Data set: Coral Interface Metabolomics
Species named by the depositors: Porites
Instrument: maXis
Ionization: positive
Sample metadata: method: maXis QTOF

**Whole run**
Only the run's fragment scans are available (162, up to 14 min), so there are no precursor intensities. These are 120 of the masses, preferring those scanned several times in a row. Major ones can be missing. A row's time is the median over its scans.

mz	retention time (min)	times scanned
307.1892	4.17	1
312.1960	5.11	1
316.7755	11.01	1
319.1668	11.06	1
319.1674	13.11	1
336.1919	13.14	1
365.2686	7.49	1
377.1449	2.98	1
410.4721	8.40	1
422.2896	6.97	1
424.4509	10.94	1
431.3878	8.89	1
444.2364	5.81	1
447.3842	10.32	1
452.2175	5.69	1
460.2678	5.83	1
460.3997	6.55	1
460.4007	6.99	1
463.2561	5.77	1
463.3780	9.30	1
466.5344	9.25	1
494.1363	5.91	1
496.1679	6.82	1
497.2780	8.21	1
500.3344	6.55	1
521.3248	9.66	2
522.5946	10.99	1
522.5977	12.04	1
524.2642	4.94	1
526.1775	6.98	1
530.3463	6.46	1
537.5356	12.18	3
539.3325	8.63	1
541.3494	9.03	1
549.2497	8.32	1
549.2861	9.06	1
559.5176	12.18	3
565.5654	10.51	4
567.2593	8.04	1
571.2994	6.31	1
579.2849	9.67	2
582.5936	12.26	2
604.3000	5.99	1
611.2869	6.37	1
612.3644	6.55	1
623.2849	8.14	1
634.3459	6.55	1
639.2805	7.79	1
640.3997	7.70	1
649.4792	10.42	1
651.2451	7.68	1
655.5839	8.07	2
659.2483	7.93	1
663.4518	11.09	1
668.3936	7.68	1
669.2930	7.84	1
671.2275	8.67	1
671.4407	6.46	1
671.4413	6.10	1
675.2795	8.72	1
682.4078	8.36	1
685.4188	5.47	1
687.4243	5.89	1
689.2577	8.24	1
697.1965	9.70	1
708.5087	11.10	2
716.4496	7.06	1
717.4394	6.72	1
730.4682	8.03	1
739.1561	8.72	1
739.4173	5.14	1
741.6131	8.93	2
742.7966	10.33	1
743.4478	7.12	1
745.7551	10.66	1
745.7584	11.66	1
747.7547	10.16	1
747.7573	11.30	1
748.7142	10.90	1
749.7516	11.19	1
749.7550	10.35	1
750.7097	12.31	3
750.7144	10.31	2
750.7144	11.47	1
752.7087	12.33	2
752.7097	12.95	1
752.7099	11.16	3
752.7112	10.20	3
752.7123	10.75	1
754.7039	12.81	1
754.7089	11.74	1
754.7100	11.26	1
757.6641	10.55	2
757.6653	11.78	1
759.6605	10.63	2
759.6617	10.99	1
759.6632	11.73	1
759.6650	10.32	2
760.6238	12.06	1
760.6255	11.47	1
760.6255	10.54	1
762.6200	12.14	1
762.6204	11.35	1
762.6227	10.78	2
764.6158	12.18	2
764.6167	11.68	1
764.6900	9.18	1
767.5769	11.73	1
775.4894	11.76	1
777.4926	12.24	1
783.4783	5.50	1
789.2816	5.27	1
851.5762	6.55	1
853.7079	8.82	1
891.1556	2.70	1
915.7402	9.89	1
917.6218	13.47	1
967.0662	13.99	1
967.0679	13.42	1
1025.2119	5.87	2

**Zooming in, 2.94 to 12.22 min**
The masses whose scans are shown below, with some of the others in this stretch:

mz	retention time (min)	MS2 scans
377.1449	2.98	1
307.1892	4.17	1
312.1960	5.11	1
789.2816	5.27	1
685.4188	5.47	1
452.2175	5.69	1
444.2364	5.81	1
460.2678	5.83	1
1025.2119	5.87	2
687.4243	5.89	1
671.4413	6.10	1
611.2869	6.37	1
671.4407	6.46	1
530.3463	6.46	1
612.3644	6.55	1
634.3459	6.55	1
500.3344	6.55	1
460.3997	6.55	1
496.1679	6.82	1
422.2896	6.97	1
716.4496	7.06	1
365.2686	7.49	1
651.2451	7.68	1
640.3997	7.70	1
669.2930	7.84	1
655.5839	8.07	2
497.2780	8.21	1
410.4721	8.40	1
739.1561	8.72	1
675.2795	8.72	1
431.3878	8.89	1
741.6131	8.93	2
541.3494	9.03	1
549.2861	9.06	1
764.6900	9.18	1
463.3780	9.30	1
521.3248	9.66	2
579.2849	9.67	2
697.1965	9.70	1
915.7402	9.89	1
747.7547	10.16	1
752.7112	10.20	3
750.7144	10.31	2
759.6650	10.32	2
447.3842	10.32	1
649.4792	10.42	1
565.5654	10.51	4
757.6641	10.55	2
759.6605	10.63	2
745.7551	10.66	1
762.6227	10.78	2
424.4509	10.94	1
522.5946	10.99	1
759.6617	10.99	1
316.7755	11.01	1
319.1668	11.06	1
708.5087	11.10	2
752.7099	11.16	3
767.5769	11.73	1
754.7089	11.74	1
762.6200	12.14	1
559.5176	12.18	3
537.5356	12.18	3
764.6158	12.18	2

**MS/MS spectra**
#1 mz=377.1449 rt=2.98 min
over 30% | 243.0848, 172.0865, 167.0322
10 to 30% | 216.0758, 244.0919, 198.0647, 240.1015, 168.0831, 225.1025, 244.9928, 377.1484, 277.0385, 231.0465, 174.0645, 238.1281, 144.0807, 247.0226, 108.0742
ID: [M+H]+ of C17H20N4O6; best candidate, uncertain: Riboflavin, Cc1cc2nc3c(=O)[nH]c(=O)nc-3n(CC(O)C(O)C(O)CO)c2cc1C. Likely class: Pteridines and derivatives.
Fragment ions:
  m/z 377.1484 C17H21N4O6+ precursor
  m/z 244.0919 C9H14N3O5+
  m/z 243.0848 C9H13N3O5+•
  m/z 240.1015 C15H14NO2+
  m/z 225.1025 C14H13N2O+
  m/z 216.0758 C11H10N3O2+
  m/z 172.0865 C10H10N3+
  m/z 167.0322 C6H5N3O3+•
  m/z 144.0807 C10H10N+
Candidates for C17H20N4O6 [M+H]+, with the chance of each:
  Riboflavin, Cc1cc2nc3c(=O)[nH]c(=O)nc-3n(CC(O)C(O)C(O)CO)c2cc1C (58%)
  Cc1ccc2c(nc3c(=O)[nH]c(=O)nc-3n2CC(O)C(O)C(O)CO)c1C (9%)
  none of these (33%)

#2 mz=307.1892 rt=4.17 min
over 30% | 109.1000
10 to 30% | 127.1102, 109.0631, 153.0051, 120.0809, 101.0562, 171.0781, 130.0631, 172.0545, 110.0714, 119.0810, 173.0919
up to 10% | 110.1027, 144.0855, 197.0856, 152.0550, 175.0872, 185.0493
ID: Fragments with one fitting formula: 120.0809 C8H10N+, 119.0810 C4H11N2O2+.

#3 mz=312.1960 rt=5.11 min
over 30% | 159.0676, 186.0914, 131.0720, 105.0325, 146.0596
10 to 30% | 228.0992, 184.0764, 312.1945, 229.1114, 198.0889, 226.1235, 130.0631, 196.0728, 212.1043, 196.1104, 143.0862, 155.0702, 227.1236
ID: C20H26NO2+; most likely C20H25NO2 as [M+H]+. No structure assigned.

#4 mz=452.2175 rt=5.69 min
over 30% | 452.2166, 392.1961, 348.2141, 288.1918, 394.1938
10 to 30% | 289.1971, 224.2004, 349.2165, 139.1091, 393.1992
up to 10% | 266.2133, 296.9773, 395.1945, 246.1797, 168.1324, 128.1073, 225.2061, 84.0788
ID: Mass differences fit C2H4O2 to 392.1961. Fragments with one fitting formula: 128.1073 C7H14NO+.

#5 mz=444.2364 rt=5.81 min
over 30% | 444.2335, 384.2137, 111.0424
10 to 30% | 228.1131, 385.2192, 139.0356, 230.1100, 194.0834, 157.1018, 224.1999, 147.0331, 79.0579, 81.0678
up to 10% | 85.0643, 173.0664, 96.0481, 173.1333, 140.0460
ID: Fragments with one fitting formula: 173.1333 C13H17+, 157.1018 C12H13+.

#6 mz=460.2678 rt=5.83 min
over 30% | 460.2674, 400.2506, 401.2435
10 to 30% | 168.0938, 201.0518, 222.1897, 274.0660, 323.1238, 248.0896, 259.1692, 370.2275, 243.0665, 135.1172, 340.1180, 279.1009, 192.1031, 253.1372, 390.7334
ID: Fragments with one fitting formula: 135.1172 C10H15+.

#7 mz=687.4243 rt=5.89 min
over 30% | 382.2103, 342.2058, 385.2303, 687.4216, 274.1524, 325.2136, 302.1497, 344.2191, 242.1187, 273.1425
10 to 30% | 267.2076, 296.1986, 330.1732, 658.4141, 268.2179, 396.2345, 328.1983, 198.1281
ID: No confident match or formula.

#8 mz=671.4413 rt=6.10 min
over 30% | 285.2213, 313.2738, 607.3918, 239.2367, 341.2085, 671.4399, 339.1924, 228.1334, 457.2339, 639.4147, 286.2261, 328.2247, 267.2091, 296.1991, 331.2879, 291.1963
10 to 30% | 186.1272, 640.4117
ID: Mass differences fit CH4O to 639.4147.

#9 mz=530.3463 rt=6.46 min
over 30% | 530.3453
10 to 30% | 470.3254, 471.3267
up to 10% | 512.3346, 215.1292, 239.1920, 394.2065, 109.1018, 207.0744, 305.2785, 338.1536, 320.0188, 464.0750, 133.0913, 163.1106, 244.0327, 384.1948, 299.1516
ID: Mass differences fit H2O to 512.3346, C2H4O2 to 470.3254. Fragments with one fitting formula: 109.1018 C8H13+.

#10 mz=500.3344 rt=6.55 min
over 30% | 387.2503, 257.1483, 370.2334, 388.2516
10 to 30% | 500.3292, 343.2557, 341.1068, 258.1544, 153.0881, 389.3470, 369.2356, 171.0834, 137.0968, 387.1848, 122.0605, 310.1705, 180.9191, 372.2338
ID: Fragments with one fitting formula: 137.0968 C9H13O+, 122.0605 C7H8NO+.

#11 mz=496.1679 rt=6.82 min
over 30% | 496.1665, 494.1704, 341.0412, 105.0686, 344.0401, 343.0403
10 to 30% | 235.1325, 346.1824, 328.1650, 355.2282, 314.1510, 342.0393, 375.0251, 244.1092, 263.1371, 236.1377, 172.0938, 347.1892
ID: Unknown.

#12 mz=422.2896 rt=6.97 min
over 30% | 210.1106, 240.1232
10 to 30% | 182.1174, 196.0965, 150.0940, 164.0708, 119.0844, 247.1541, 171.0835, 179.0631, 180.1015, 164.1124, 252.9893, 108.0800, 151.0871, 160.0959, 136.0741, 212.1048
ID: Best ion formula, uncertain: C24H40NO5+.

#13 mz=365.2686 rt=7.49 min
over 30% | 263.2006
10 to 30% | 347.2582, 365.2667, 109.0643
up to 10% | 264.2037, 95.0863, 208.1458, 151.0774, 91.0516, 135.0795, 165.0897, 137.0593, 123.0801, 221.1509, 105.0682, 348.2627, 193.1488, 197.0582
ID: The ion is C22H37O4+.
Fragment ions:
  m/z 365.2667 C22H37O4+ precursor
  m/z 347.2582 C22H35O3+ (H2O lost)
  m/z 263.2006 C17H27O2+
  m/z 137.0593 C8H9O2+
  m/z 135.0795 C9H11O+
  m/z 123.0801 C8H11O+
  m/z 109.0643 C7H9O+
  m/z 95.0863 C7H11+
Candidates, with the chance of each:
  CC(C)CCC1=C(O)C(C)(CCC(C)C)C(=O)C(C(=O)CC(C)C)=C1O as [M+H]+ (4%)
  misoprostol, CCCCC(C)(O)CC=CC1C(O)CC(=O)C1CCCCCCC(=O)OC as [M+H-H2O]+ (4%)
  CC(C)=CCC(O)C1(C)C(O)=C(C(=O)CC(C)C)C(=O)C1CCC(C)C as [M+H]+ (3%)
  none of these (89%)

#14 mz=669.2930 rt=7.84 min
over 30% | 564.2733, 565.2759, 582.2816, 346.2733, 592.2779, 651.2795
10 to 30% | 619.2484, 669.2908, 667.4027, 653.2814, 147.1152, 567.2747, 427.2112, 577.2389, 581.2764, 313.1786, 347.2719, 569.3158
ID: Best ion formula, uncertain: C37H41N4O8+.

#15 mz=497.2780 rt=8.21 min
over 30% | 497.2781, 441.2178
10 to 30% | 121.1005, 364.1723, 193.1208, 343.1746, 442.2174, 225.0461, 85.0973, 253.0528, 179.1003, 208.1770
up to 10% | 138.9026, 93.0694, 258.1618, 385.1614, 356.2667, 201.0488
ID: Best ion formula, uncertain: C30H38N2NaO3+. Another ion of the same compound would help confirm this.

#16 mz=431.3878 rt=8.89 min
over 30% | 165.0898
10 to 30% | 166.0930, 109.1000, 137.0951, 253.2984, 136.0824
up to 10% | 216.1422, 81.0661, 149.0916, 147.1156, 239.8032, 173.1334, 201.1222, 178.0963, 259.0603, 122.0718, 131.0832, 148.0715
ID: Best ion formula, uncertain: C29H51O2+.

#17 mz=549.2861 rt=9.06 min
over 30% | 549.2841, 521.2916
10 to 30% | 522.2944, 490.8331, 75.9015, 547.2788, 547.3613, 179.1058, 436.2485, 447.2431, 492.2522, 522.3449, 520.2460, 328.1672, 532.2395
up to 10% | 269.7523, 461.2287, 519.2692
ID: Best ion formula, uncertain: C34H37N4O3+.

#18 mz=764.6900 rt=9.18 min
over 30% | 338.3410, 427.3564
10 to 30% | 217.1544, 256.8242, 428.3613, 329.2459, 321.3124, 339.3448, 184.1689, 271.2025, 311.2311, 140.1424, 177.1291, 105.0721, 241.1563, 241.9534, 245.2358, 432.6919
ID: No confident match or formula.

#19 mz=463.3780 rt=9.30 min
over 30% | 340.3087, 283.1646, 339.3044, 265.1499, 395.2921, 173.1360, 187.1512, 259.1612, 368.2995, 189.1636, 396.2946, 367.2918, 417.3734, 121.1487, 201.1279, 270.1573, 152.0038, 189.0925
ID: Best ion formula, uncertain: C29H51O4+. Much of the strong signal is not assigned to this ion.

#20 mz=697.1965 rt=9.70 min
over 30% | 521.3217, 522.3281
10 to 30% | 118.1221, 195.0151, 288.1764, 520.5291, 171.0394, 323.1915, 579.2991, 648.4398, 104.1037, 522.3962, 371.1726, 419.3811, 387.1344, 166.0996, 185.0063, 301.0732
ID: Fragments with one fitting formula: 171.0394 C6H7N2O4+, 118.1221 C6H16NO+.

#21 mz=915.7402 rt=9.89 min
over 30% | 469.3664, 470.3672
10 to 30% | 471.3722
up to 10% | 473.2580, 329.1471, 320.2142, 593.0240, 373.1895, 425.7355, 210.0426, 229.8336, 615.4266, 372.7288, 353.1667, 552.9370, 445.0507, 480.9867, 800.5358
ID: Best ion formula, uncertain: C58H100NaO6+.

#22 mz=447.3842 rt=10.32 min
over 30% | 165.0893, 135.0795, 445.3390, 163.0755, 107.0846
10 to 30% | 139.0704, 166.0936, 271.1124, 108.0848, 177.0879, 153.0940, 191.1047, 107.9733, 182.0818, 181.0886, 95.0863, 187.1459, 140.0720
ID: Fragments with one fitting formula: 95.0863 C7H11+.

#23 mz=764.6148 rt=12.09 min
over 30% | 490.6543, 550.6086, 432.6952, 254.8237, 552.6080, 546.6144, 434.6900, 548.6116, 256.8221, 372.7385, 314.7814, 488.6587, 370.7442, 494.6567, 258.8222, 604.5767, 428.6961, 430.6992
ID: Best ion formula, uncertain: C42H87NO8P+. Much of the strong signal is not assigned to this ion.

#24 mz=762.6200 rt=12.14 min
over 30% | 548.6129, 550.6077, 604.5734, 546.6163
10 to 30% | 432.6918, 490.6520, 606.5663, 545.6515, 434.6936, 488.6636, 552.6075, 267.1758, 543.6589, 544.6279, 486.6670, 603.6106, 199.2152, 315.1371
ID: No annotation.

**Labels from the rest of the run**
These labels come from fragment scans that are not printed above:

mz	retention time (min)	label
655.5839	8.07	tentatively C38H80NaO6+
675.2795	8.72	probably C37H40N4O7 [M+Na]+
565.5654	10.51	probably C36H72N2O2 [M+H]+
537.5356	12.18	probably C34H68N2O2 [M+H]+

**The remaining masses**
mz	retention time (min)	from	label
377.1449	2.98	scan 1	tentatively Riboflavin, C17H20N4O6 [M+H]+
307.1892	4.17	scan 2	unassigned
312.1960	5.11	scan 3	probably C20H25NO2 [M+H]+
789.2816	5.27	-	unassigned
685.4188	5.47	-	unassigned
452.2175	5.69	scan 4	unassigned
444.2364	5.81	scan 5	unassigned
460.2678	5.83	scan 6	unassigned
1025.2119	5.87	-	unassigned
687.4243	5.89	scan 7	unassigned
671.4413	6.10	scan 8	unassigned
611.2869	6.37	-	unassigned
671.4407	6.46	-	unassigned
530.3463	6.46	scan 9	unassigned
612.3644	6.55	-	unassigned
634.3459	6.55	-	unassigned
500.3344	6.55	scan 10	unassigned
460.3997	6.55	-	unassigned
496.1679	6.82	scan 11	unassigned
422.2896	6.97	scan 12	tentatively C24H40NO5+
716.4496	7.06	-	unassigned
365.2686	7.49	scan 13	C22H37O4+
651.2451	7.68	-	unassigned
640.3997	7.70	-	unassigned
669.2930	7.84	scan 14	tentatively C37H41N4O8+
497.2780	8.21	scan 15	tentatively C30H38N2NaO3+
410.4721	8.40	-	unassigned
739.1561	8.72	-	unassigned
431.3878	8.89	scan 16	tentatively C29H51O2+
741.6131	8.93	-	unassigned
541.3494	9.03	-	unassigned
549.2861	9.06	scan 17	tentatively C34H37N4O3+
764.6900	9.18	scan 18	unassigned
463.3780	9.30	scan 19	tentatively C29H51O4+ (the spectrum may be mixed)
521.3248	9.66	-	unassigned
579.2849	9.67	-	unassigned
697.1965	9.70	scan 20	unassigned
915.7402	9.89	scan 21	tentatively C58H100NaO6+
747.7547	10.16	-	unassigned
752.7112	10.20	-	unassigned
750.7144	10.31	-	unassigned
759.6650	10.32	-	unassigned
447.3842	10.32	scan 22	unassigned
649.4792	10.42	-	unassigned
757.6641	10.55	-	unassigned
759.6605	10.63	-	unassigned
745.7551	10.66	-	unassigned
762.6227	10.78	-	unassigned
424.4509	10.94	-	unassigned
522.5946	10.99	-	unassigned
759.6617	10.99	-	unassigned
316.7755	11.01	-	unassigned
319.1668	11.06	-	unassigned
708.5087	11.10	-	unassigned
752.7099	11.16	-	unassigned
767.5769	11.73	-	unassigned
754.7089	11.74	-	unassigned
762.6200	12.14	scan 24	unassigned
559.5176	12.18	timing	probably [M+Na]+ of the molecule that gives 537.5356 (C34H68N2O2)
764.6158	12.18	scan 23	tentatively C42H87NO8P+ (the spectrum may be mixed)

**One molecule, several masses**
- At 12.18 min, 2 masses probably come from one molecule, C34H68N2O2: 537.5356 [M+H]+ and 559.5176 [M+Na]+.